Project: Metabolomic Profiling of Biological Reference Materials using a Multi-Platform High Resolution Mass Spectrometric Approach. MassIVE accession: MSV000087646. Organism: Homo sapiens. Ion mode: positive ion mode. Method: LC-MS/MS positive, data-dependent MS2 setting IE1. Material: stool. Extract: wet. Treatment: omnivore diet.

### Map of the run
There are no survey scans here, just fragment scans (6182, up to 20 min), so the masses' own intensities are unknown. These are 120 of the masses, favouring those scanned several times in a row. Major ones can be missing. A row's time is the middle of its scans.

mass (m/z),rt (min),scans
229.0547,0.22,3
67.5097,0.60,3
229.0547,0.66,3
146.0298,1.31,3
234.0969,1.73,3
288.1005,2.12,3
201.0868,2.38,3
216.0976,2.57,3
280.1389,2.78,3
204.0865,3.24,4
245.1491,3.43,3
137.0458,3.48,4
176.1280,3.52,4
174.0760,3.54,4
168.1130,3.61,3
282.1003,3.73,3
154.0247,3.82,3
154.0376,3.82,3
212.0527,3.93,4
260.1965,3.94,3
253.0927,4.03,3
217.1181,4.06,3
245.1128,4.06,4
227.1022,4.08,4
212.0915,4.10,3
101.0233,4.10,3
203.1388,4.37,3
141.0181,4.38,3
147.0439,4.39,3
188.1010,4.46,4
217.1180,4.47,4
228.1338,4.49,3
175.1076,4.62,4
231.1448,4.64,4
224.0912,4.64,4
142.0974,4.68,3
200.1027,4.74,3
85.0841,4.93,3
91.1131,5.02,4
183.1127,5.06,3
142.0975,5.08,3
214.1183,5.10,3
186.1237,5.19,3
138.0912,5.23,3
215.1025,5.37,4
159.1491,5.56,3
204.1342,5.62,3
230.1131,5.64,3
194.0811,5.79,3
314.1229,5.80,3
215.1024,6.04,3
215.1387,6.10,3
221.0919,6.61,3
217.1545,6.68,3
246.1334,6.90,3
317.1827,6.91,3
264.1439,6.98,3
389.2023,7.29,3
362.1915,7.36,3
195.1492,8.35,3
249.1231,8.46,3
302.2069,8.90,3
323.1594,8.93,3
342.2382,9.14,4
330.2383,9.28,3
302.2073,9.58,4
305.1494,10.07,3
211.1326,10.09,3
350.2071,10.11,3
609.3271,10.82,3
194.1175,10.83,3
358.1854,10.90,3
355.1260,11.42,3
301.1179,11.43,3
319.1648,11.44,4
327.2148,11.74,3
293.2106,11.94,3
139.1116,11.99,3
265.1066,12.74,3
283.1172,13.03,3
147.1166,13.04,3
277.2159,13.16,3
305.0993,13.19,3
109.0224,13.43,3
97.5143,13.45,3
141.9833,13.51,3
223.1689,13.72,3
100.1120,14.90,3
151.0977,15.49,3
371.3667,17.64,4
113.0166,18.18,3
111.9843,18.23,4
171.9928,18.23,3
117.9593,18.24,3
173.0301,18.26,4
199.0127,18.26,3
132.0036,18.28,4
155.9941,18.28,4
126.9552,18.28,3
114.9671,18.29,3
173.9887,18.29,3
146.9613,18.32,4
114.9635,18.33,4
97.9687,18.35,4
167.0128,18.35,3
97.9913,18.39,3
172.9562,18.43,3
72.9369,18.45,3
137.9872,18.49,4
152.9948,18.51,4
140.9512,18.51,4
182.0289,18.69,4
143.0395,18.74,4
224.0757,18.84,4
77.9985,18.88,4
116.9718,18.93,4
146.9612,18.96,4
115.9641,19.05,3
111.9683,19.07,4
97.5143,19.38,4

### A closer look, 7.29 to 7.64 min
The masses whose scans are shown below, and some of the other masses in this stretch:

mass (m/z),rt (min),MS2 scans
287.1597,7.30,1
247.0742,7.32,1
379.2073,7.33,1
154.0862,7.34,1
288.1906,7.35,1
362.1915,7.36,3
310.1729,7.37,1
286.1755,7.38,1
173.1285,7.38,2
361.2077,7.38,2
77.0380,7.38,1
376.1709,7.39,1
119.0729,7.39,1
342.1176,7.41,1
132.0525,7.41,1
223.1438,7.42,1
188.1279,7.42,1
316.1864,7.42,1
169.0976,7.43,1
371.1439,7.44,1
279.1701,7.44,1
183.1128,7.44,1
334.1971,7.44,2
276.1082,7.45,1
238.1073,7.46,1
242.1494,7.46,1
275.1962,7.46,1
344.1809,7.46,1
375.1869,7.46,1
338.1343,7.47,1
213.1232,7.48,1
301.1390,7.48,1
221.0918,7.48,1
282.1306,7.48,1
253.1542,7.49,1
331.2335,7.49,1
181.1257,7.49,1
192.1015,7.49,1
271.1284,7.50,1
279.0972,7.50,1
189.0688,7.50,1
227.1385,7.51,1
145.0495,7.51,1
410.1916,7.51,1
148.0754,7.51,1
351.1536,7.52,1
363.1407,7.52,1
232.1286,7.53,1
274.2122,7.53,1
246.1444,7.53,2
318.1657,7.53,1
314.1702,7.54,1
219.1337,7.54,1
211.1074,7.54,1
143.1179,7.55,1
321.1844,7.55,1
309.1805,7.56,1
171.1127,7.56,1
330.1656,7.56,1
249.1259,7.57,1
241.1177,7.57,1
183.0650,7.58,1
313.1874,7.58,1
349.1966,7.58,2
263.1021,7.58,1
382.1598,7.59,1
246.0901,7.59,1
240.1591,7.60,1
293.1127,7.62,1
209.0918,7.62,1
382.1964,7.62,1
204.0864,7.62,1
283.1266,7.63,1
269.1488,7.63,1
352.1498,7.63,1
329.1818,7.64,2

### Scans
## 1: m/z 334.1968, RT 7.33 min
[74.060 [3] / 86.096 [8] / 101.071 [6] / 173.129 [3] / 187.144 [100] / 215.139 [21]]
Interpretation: Likely formula C14H27N3O6 ([M+H]+, ion C14H28N3O6+). Estimated probability 0.99. Likely class: Polypeptides.
Ranked candidates for C14H27N3O6 [M+H]+: Thr-Leu-Thr, CC(C)CC(NC(=O)C(N)C(C)O)C(=O)NC(C(=O)O)C(C)O: 0.19 | Thr-Ile-Thr, CCC(C)C(NC(=O)C(N)C(C)O)C(=O)NC(C(=O)O)C(C)O: 0.11 | not listed: 0.70
Assigned peaks: 86.096 = C5H12N+ | 101.071 = C4H9N2O+ | 187.144 = C9H19N2O2+ | 215.139 = C10H19N2O3+

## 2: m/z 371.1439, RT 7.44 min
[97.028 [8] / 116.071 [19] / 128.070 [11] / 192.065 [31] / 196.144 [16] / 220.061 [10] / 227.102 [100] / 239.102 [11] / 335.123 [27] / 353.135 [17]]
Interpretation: Composition C16H23N2O8+; not identified further. Estimated probability 1.00.
Assigned peaks: 97.028 = C5H5O2+ | 116.071 = C5H10NO2+ | 128.070 = C6H10NO2+ | 192.065 = C10H10NO3+ | 220.061 = C11H10NO4+ | 227.102 = C10H15N2O4+ | 239.102 = C11H15N2O4+ | 335.123 = C16H19N2O6+ (loss of 2 H2O) | 353.135 = C16H21N2O7+ (loss of H2O)

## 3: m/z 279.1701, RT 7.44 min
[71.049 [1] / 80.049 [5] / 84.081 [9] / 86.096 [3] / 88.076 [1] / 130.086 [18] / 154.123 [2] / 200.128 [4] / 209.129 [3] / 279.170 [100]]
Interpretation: Ion formula probably C15H23N2O3+. Estimated probability 0.78. Likely class: Carboxylic acids and derivatives.
Assigned peaks: 71.049 = C4H7O+ | 80.049 = C5H6N+ | 84.081 = C5H10N+ | 86.096 = C5H12N+ | 88.076 = C4H10NO+ | 130.086 = C6H12NO2+ | 154.123 = C9H16NO+ | 200.128 = C10H18NO3+ (loss of C5H5N) | 209.129 = C11H17N2O2+ (loss of C4H6O) | 279.170 = precursor

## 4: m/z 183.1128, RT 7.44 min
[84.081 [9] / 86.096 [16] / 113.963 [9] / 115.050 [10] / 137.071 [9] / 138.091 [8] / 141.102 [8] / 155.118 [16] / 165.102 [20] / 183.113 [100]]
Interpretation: Ion formula probably C9H15N2O2+. Estimated probability 0.90.
Assigned peaks: 84.081 = C5H10N+ (loss of C4H5NO2) | 86.096 = C5H12N+ (loss of C4H3NO2) | 115.050 = C4H7N2O2+ (loss of C5H8) | 137.071 = C7H9N2O+ (loss of C2H6O) | 138.091 = C8H12NO+ (loss of CH3NO) | 141.102 = C7H13N2O+ (loss of C2H2O) | 155.118 = C8H15N2O+ (loss of CO) | 165.102 = C9H13N2O+ (loss of H2O) | 183.113 = precursor

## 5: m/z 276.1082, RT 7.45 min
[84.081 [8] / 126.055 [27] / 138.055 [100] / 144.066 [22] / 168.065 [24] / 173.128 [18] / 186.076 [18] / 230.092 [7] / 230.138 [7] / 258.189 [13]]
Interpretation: [M+H-H2O]+ of C11H19NO8; probably N-Acetylmuramic Acid, CC(=O)NC1C(O)OC(CO)C(O)C1OC(C)C(=O)O or a near isomer. Estimated probability 0.77. Likely class: Organooxygen compounds.
Ranked candidates: N-Acetylmuramic Acid, CC(=O)NC1C(O)OC(CO)C(O)C1OC(C)C(=O)O as [M+H-H2O]+: 0.37 | CC(O)=NC1C2OCC(O2)C(O)C1OC(C)C(=O)O as [M+H]+: 0.13 | not listed: 0.50
Assigned peaks: 84.081 = C5H10N+ | 126.055 = C6H8NO2+ | 138.055 = C7H8NO2+ | 144.066 = C6H10NO3+ | 168.065 = C8H10NO3+ | 186.076 = C8H12NO4+ (loss of C3H6O3)

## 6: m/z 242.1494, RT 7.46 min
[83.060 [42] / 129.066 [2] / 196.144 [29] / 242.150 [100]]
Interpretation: Composition C11H20N3O3+; not identified further. Estimated probability 0.99.
Assigned peaks: 83.060 = C4H7N2+ | 129.066 = C5H9N2O2+ | 196.144 = C10H18N3O+ (loss of CH2O2) | 242.150 = precursor

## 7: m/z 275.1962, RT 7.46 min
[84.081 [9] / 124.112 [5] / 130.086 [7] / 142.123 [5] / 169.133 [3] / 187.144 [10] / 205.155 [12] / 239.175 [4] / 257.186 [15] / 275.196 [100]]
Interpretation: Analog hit: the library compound | CC(=O)NC(CCCCNC(C)CO)C(=O)O | [M+H]+ | delta +28.0313 | +C2H4. So [M+H]+ of C13H26N2O4. The link is tentative.
Assigned peaks: 84.081 = C5H10N+ | 124.112 = C8H14N+ | 130.086 = C6H12NO2+ | 142.123 = C8H16NO+ | 169.133 = C9H17N2O+ | 187.144 = C9H19N2O2+ (loss of C4H8O2) | 205.155 = C9H21N2O3+ (loss of C4H6O) | 239.175 = C13H23N2O2+ (loss of 2 H2O) | 257.186 = C13H25N2O3+ (loss of H2O) | 275.196 = precursor

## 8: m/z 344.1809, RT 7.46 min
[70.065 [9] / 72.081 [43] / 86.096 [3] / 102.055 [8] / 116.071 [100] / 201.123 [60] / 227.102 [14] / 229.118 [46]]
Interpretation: Likely formula C15H25N3O6 ([M+H]+, ion C15H26N3O6+). Estimated probability 1.00. Likely class: Carboxylic acids and derivatives.
Ranked candidates for C15H25N3O6 [M+H]+: Val-Glu-Pro, CC(C)C(N)C(=O)NC(CCC(=O)O)C(=O)N1CCCC1C(=O)O: 0.38 | Glu-Val-Pro, CC(C)C(NC(=O)C(N)CCC(=O)O)C(=O)N1CCCC1C(=O)O: 0.11 | not listed: 0.51
Assigned peaks: 70.065 = C4H8N+ | 72.081 = C4H10N+ | 102.055 = C4H8NO2+ | 116.071 = C5H10NO2+ | 201.123 = C9H17N2O3+ | 227.102 = C10H15N2O4+ | 229.118 = C10H17N2O4+

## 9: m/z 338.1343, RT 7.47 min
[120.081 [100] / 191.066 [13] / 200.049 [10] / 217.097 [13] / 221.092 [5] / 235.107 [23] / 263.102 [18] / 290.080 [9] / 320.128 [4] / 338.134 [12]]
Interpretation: [M+H]+ of C15H19N3O6; a weak lead is Asp-Phe-Gly, NC(CC(=O)O)C(=O)NC(Cc1ccccc1)C(=O)NCC(=O)O or something close to it. Estimated probability 0.50.
Assigned peaks: 120.081 = C8H10N+ | 191.066 = C6H11N2O5+ | 217.097 = C12H13N2O2+ | 221.092 = C11H13N2O3+ | 235.107 = C12H15N2O3+ | 263.102 = C13H15N2O4+ (loss of C2H5NO2) | 338.134 = precursor

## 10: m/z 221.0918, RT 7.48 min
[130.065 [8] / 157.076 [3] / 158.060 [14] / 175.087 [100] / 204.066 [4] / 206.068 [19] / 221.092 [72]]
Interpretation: Composition C11H13N2O3+; not identified further. Estimated probability 1.00.
Assigned peaks: 130.065 = C9H8N+ (loss of C2H5NO3) | 158.060 = C10H8NO+ (loss of CH5NO2) | 175.087 = C10H11N2O+ (loss of CH2O2) | 206.068 = C10H10N2O3+• | 221.092 = precursor

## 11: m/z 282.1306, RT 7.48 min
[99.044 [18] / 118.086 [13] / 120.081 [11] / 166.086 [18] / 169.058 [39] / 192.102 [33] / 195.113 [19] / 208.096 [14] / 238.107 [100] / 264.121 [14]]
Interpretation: Mass differences fit H2O to 264.121. Small ions: 120.081 C8H10N+, 118.086 C5H12NO2+, 99.044 C5H7O2+. Formula: undetermined. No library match.

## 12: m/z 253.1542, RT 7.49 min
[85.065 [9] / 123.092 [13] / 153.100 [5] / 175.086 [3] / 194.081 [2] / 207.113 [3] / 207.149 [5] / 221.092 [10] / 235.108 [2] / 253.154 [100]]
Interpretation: Likely formula C13H20N2O3 ([M+H]+, ion C13H21N2O3+). Estimated probability 0.79.
Assigned peaks: 85.065 = C5H9O+ | 123.092 = C7H11N2+ | 175.086 = C10H11N2O+ | 194.081 = C10H12NO3+ (loss of C3H9N) | 207.113 = C11H15N2O2+ (loss of C2H6O) | 207.149 = C12H19N2O+ (loss of CH2O2) | 253.154 = precursor

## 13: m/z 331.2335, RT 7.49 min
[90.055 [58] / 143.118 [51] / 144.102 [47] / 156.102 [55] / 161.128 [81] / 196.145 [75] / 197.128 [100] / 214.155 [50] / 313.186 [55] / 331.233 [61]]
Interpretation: Ion formula probably C15H31N4O4+. Estimated probability 0.69.
Assigned peaks: 90.055 = C3H8NO2+ | 143.118 = C7H15N2O+ | 144.102 = C7H14NO2+ | 156.102 = C8H14NO2+ | 161.128 = C7H17N2O2+ | 196.145 = C10H18N3O+ | 197.128 = C10H17N2O2+ | 214.155 = C10H20N3O2+ | 331.233 = precursor

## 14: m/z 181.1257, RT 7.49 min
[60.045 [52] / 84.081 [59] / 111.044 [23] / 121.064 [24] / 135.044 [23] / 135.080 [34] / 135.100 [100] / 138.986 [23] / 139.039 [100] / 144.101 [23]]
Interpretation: Formula: undetermined. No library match.

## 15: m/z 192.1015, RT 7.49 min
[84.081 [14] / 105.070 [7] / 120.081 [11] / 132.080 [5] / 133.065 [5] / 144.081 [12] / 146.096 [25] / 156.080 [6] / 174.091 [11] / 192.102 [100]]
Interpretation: Composition C11H14NO2+; not identified further. Estimated probability 1.00.
Assigned peaks: 84.081 = C5H10N+ | 105.070 = C8H9+ (loss of C3H5NO2) | 120.081 = C8H10N+ (loss of C3H4O2) | 132.080 = C9H10N+ (loss of C2H4O2) | 133.065 = C9H9O+ (loss of C2H5NO) | 144.081 = C10H10N+ (loss of CH4O2) | 146.096 = C10H12N+ (loss of CH2O2) | 156.080 = C11H10N+ (loss of 2 H2O) | 174.091 = C11H12NO+ (loss of H2O) | 192.102 = precursor

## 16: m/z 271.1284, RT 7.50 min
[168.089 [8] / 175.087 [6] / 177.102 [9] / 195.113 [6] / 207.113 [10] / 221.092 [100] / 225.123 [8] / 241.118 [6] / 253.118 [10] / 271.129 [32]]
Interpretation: Likely formula C12H18N2O5 ([M+H]+, ion C12H19N2O5+). Estimated probability 0.92.
Assigned peaks: 175.087 = C10H11N2O+ | 177.102 = C10H13N2O+ (loss of C2H6O4) | 195.113 = C10H15N2O2+ (loss of C2H4O3) | 207.113 = C11H15N2O2+ (loss of CH2O2 + H2O) | 221.092 = C11H13N2O3+ | 225.123 = C11H17N2O3+ (loss of CH2O2) | 241.118 = C11H17N2O4+ (loss of CH2O) | 253.118 = C12H17N2O4+ (loss of H2O) | 271.129 = precursor

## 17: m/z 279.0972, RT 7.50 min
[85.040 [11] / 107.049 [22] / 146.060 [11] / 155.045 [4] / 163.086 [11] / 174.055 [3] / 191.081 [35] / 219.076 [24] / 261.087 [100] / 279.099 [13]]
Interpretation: Likely formula C13H14N2O5 ([M+H]+, ion C13H15N2O5+). Estimated probability 0.99. Likely class: Carboxylic acids and derivatives.
Ranked candidates for C13H14N2O5 [M+H]+: O=C(O)CC1NC(=O)C(Cc2ccc(O)cc2)NC1=O (in silico): 0.19 | not listed: 0.81
Assigned peaks: 85.040 = C3H5N2O+ | 107.049 = C7H7O+ | 146.060 = C9H8NO+ | 163.086 = C9H11N2O+ | 191.081 = C10H11N2O2+ (loss of C3H4O3) | 219.076 = C11H11N2O3+ (loss of C2H4O2) | 261.087 = C13H13N2O4+ (loss of H2O) | 279.099 = precursor

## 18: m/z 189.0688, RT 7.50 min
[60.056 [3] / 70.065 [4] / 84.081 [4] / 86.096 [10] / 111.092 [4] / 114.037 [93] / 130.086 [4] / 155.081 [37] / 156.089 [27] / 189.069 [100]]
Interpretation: Ion formula probably C7H13N2O2S+. Estimated probability 0.77.
Assigned peaks: 70.065 = C4H8N+ | 84.081 = C5H10N+ | 86.096 = C5H12N+ | 111.092 = C6H11N2+ (loss of CH2O2S) | 114.037 = C5H8NS+ (loss of C2H5NO2) | 130.086 = C6H12NO2+ (loss of CHNS) | 155.081 = C7H11N2O2+ (loss of H2S) | 189.069 = precursor

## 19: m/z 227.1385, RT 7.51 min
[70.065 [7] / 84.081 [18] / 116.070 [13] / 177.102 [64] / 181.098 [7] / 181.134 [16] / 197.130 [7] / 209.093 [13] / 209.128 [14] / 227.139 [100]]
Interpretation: Likely formula C11H18N2O3 ([M+H]+, ion C11H19N2O3+). Estimated probability 0.73.
Assigned peaks: 70.065 = C4H8N+ | 84.081 = C5H10N+ | 116.070 = C5H10NO2+ | 177.102 = C10H13N2O+ | 181.098 = C9H13N2O2+ (loss of C2H6O) | 181.134 = C10H17N2O+ (loss of CH2O2) | 209.128 = C11H17N2O2+ (loss of H2O) | 227.139 = precursor

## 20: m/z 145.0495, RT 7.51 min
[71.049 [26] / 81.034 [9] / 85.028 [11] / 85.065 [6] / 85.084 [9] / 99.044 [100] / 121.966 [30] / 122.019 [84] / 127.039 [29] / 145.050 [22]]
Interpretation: Composition C6H9O4+; not identified further. Estimated probability 1.00.
Assigned peaks: 71.049 = C4H7O+ (loss of C2H2O3) | 81.034 = C5H5O+ (loss of CH2O2 + H2O) | 85.028 = C4H5O2+ (loss of C2H4O2) | 99.044 = C5H7O2+ (loss of CH2O2) | 127.039 = C6H7O3+ (loss of H2O) | 145.050 = precursor

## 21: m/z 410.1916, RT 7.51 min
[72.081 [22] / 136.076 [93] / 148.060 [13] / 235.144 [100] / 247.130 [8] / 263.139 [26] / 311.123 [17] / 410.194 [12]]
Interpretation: [M+H]+ of C19H27N3O7; a weak lead is Val-Tyr-Glu, CC(C)C(N)C(=O)NC(Cc1ccc(O)cc1)C(=O)NC(CCC(=O)O)C(=O)O or something close to it. Estimated probability 0.51.
Ranked candidates for C19H27N3O7 [M+H]+: Val-Tyr-Glu, CC(C)C(N)C(=O)NC(Cc1ccc(O)cc1)C(=O)NC(CCC(=O)O)C(=O)O: 0.10 | not listed: 0.90
Assigned peaks: 72.081 = C4H10N+ | 136.076 = C8H10NO+ | 148.060 = C5H10NO4+ | 235.144 = C13H19N2O2+ | 263.139 = C14H19N2O3+ | 311.123 = C14H19N2O6+ (loss of C5H9NO) | 410.194 = precursor

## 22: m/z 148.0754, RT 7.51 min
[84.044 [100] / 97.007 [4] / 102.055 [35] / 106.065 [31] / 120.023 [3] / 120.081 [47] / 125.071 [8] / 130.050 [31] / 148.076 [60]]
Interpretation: Tentatively O=C1CCc2ccccc2N1 (C9H9NO, [M+H]+). Estimated probability 0.56.
Ranked candidates for C9H9NO [M+H]+: O=C1CCc2ccccc2N1: 0.56 | not listed: 0.44
Assigned peaks: 84.044 = C4H6NO+ (loss of C5H4) | 106.065 = C7H8N+ (loss of C2H2O) | 120.081 = C8H10N+ (loss of CO) | 148.076 = precursor

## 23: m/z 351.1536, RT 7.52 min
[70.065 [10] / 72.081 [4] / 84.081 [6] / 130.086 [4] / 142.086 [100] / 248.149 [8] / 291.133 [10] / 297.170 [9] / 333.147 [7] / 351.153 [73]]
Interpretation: Mass differences fit C2H4O2 to 291.133. Formula candidates: C17H23N2O6+ 0.71. Top candidate: [M+H]+ of C17H22N2O6. Under C17H23N2O6+: assigned ions: 291.133 C15H19N2O4+, 142.086 C7H12NO2+, 84.081 C5H10N+, 72.081 C4H10N+, 70.065 C4H8N+. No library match.

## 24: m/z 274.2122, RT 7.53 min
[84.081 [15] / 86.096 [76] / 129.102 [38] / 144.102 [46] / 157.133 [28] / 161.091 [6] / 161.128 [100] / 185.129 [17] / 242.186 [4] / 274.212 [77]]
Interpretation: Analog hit: isoleucyl-lysine | CCC(C)C(N)C(=O)NC(CCCCN)C(=O)O | [M+H]+ | delta +14.0157 | +CH2. Ion C13H28N3O3+, neutral C13H27N3O3. The formula is firmer than the structure.
Assigned peaks: 84.081 = C5H10N+ | 86.096 = C5H12N+ | 129.102 = C6H13N2O+ | 144.102 = C7H14NO2+ | 157.133 = C8H17N2O+ | 161.128 = C7H17N2O2+ | 242.186 = C12H24N3O2+ (loss of CH4O) | 274.212 = precursor

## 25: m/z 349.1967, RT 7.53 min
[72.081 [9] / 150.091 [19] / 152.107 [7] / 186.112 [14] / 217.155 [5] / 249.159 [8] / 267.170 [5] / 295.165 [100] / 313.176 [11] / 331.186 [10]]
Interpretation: Likely formula C15H28N2O7 ([M+H]+, ion C15H29N2O7+). Estimated probability 0.91. Likely class: Carboxylic acids and derivatives.
Assigned peaks: 72.081 = C4H10N+ | 150.091 = C9H12NO+ | 152.107 = C9H14NO+ | 186.112 = C9H16NO3+ | 217.155 = C10H21N2O3+ | 249.159 = C14H21N2O2+ | 267.170 = C14H23N2O3+ | 295.165 = C15H23N2O4+ (loss of 3 H2O) | 313.176 = C15H25N2O5+ (loss of 2 H2O) | 331.186 = C15H27N2O6+ (loss of H2O)

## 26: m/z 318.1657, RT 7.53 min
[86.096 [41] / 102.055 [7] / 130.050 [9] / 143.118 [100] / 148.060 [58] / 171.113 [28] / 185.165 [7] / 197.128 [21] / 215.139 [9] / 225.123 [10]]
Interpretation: Likely formula C13H23N3O6 ([M+H]+, ion C13H24N3O6+). Estimated probability 0.94.
Assigned peaks: 86.096 = C5H12N+ | 102.055 = C4H8NO2+ | 130.050 = C5H8NO3+ | 143.118 = C7H15N2O+ | 148.060 = C5H10NO4+ | 171.113 = C8H15N2O2+ | 185.165 = C10H21N2O+ | 197.128 = C10H17N2O2+ | 215.139 = C10H19N2O3+ | 225.123 = C11H17N2O3+ (loss of C2H7NO3)

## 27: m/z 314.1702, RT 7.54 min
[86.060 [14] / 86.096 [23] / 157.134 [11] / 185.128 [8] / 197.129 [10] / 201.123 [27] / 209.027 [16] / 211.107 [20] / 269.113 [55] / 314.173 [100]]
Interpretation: Mass differences fit C2H7N to 269.113, C5H7NO3 to 185.128. Small ions: 157.134 C8H17N2O+, 86.096 C5H12N+, 86.060 C4H8NO+. Formula candidates: C14H24N3O5+ 0.17. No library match.

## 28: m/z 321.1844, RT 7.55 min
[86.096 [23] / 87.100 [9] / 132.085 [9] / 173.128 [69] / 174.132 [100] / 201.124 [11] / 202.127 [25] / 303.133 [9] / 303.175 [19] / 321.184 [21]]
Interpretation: Ion formula probably C13H26N3O6+. What was isolated is the M+1 isotope of that ion.

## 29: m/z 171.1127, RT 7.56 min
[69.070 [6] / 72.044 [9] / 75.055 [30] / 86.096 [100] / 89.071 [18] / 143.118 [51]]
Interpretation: Composition C8H15N2O2+; not identified further. Estimated probability 1.00. Likely class: Carboxylic acids and derivatives.
Assigned peaks: 69.070 = C5H9+ | 72.044 = C3H6NO+ (loss of C5H9NO) | 75.055 = C2H7N2O+ (loss of C6H8O) | 86.096 = C5H12N+ (loss of C3H3NO2) | 89.071 = C3H9N2O+ (loss of C5H6O) | 143.118 = C7H15N2O+ (loss of CO)

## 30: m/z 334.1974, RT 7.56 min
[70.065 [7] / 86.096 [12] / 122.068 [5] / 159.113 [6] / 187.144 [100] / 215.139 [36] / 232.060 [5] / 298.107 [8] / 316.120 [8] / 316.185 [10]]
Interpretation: Likely formula C14H27N3O6 ([M+H]+, ion C14H28N3O6+). Estimated probability 0.95.
Ranked candidates for C14H27N3O6 [M+H]+: Thr-Leu-Thr, CC(C)CC(NC(=O)C(N)C(C)O)C(=O)NC(C(=O)O)C(C)O: 0.19 | Thr-Ile-Thr, CCC(C)C(NC(=O)C(N)C(C)O)C(=O)NC(C(=O)O)C(C)O: 0.11 | not listed: 0.70
Assigned peaks: 70.065 = C4H8N+ | 86.096 = C5H12N+ | 159.113 = C7H15N2O2+ | 187.144 = C9H19N2O2+ | 215.139 = C10H19N2O3+

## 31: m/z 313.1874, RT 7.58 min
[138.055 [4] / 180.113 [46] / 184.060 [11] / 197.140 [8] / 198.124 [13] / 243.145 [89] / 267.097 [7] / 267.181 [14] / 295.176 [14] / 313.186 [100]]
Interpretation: Likely formula C14H24N4O4 ([M+H]+, ion C14H25N4O4+). Estimated probability 0.73. Likely class: Carboxylic acids and derivatives.
Assigned peaks: 138.055 = C7H8NO2+ | 180.113 = C9H14N3O+ | 184.060 = C8H10NO4+ | 197.140 = C9H17N4O+ | 198.124 = C9H16N3O2+ | 243.145 = C10H19N4O3+ (loss of C4H6O) | 267.181 = C13H23N4O2+ (loss of CH2O2) | 295.176 = C14H23N4O3+ (loss of H2O) | 313.186 = precursor

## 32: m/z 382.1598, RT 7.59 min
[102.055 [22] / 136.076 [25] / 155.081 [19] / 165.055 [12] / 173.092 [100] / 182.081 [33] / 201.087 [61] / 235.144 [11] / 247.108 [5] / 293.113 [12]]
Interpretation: [M+H]+ of C17H23N3O7; a weak lead is Ala-Glu-Tyr, CC(N)C(=O)NC(CCC(=O)O)C(=O)NC(Cc1ccc(O)cc1)C(=O)O or something close to it. Estimated probability 0.52.
Ranked candidates for C17H23N3O7 [M+H]+: Ala-Glu-Tyr, CC(N)C(=O)NC(CCC(=O)O)C(=O)NC(Cc1ccc(O)cc1)C(=O)O: 0.09 | Glu-Ala-Tyr, CC(NC(=O)C(N)CCC(=O)O)C(=O)NC(Cc1ccc(O)cc1)C(=O)O: 0.06 | not listed: 0.85
Assigned peaks: 102.055 = C4H8NO2+ | 136.076 = C8H10NO+ | 155.081 = C7H11N2O2+ | 165.055 = C9H9O3+ | 173.092 = C7H13N2O3+ | 182.081 = C9H12NO3+ | 201.087 = C8H13N2O4+ | 235.144 = C13H19N2O2+ | 247.108 = C13H15N2O3+ | 293.113 = C14H17N2O5+ (loss of C3H7NO2)

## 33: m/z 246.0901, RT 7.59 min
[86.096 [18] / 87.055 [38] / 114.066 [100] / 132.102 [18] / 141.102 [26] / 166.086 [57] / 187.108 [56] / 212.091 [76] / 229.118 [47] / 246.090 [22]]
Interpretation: Small ions: 141.102 C7H13N2O+, 132.102 C6H14NO2+, 114.066 C4H8N3O+, 87.055 C3H7N2O+, 86.096 C5H12N+. Formula: undetermined. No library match.

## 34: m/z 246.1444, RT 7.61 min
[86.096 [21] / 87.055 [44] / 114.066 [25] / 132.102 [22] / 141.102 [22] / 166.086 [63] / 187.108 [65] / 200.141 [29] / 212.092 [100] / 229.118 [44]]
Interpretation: Likely formula C10H19N3O4 ([M+H]+, ion C10H20N3O4+). Estimated probability 0.96. Likely class: Carboxylic acids and derivatives.
Ranked candidates for C10H19N3O4 [M+H]+: Asparaginyl-Isoleucine, CCC(C)C(NC(=O)C(N)CC(N)=O)C(=O)O: 0.18 | Asn-Leu, CC(C)CC(NC(=O)C(N)CC(N)=O)C(=O)O: 0.04 | not listed: 0.78
Assigned peaks: 86.096 = C5H12N+ | 87.055 = C3H7N2O+ | 114.066 = C4H8N3O+ | 132.102 = C6H14NO2+ | 141.102 = C7H13N2O+ | 166.086 = C9H12NO2+ | 187.108 = C8H15N2O3+ (loss of C2H5NO) | 229.118 = C10H17N2O4+ (loss of NH3)

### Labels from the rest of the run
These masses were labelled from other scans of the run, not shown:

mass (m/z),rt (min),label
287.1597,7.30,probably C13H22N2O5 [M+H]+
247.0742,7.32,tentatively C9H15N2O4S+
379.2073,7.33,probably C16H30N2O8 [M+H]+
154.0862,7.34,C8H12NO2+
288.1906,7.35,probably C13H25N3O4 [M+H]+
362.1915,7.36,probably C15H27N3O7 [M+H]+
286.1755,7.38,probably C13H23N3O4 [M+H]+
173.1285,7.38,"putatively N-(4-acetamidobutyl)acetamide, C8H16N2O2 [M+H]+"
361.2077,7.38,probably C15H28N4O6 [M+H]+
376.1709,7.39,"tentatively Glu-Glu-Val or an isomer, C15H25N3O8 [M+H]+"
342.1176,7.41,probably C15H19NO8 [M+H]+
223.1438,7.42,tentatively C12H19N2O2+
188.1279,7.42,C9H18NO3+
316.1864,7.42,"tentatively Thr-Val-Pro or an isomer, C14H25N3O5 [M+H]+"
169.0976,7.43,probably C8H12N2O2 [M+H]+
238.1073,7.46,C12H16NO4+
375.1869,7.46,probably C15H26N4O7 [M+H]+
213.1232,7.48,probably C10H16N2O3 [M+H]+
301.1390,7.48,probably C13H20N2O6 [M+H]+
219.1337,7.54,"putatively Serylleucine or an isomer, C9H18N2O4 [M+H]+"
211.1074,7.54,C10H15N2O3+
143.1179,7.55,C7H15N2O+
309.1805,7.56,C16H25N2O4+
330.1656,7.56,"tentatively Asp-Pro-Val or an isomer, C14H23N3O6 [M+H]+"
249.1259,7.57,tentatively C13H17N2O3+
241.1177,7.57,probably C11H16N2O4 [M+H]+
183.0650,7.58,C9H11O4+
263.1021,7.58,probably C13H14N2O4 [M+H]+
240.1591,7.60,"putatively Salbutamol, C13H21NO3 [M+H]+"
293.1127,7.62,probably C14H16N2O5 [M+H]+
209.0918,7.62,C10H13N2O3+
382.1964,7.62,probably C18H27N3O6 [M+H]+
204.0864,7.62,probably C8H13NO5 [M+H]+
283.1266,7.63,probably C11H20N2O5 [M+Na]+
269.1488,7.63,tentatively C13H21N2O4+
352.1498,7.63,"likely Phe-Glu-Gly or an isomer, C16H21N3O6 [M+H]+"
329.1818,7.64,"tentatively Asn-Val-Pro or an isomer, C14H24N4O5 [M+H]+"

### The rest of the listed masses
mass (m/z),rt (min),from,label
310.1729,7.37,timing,probably [M+Na]+ of the molecule that gives 288.1906 (C13H25N3O4)
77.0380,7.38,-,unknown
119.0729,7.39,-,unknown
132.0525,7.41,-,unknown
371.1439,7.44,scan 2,C16H23N2O8+
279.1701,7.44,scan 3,tentatively C15H23N2O3+
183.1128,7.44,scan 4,tentatively C9H15N2O2+
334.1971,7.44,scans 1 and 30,probably C14H27N3O6 [M+H]+
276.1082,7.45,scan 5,"likely N-Acetylmuramic Acid or an isomer, C11H19NO8 [M+H-H2O]+"
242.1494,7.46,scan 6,C11H20N3O3+
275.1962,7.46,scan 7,probably C13H26N2O4 [M+H]+
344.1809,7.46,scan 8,probably C15H25N3O6 [M+H]+
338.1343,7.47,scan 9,"tentatively Asp-Phe-Gly or an isomer, C15H19N3O6 [M+H]+"
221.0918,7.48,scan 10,C11H13N2O3+
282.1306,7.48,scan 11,unknown
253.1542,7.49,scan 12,probably C13H20N2O3 [M+H]+
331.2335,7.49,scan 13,tentatively C15H31N4O4+
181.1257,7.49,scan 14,unknown
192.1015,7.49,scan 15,C11H14NO2+
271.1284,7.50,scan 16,probably C12H18N2O5 [M+H]+
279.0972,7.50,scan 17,probably C13H14N2O5 [M+H]+
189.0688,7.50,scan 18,tentatively C7H13N2O2S+
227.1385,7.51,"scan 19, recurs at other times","probably C11H18N2O3 [M+H]+ (perhaps background, or a peak's tail)"
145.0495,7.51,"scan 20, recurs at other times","C6H9O4+ (perhaps background, or a peak's tail)"
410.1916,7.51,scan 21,"tentatively Val-Tyr-Glu or an isomer, C19H27N3O7 [M+H]+"
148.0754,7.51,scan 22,"tentatively O=C1CCc2ccccc2N1, C9H9NO [M+H]+"
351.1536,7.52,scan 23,unknown
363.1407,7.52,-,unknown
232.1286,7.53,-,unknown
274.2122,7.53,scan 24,probably C13H27N3O3 [M+H]+
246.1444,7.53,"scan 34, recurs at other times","probably C10H19N3O4 [M+H]+ (perhaps background, or a peak's tail)"
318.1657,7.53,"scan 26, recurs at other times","probably C13H23N3O6 [M+H]+ (perhaps background, or a peak's tail)"
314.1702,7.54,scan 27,unknown
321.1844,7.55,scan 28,perhaps an isotope peak of C13H26N3O6+
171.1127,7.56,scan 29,C8H15N2O2+
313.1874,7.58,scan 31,probably C14H24N4O4 [M+H]+
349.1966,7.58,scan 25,probably C15H28N2O7 [M+H]+
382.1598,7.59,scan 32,"tentatively Ala-Glu-Tyr or an isomer, C17H23N3O7 [M+H]+"
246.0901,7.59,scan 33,unknown

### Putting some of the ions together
- At 7.35 min, 2 masses probably come from one molecule, C13H25N3O4: 288.1906 [M+H]+ and 310.1729 [M+Na]+.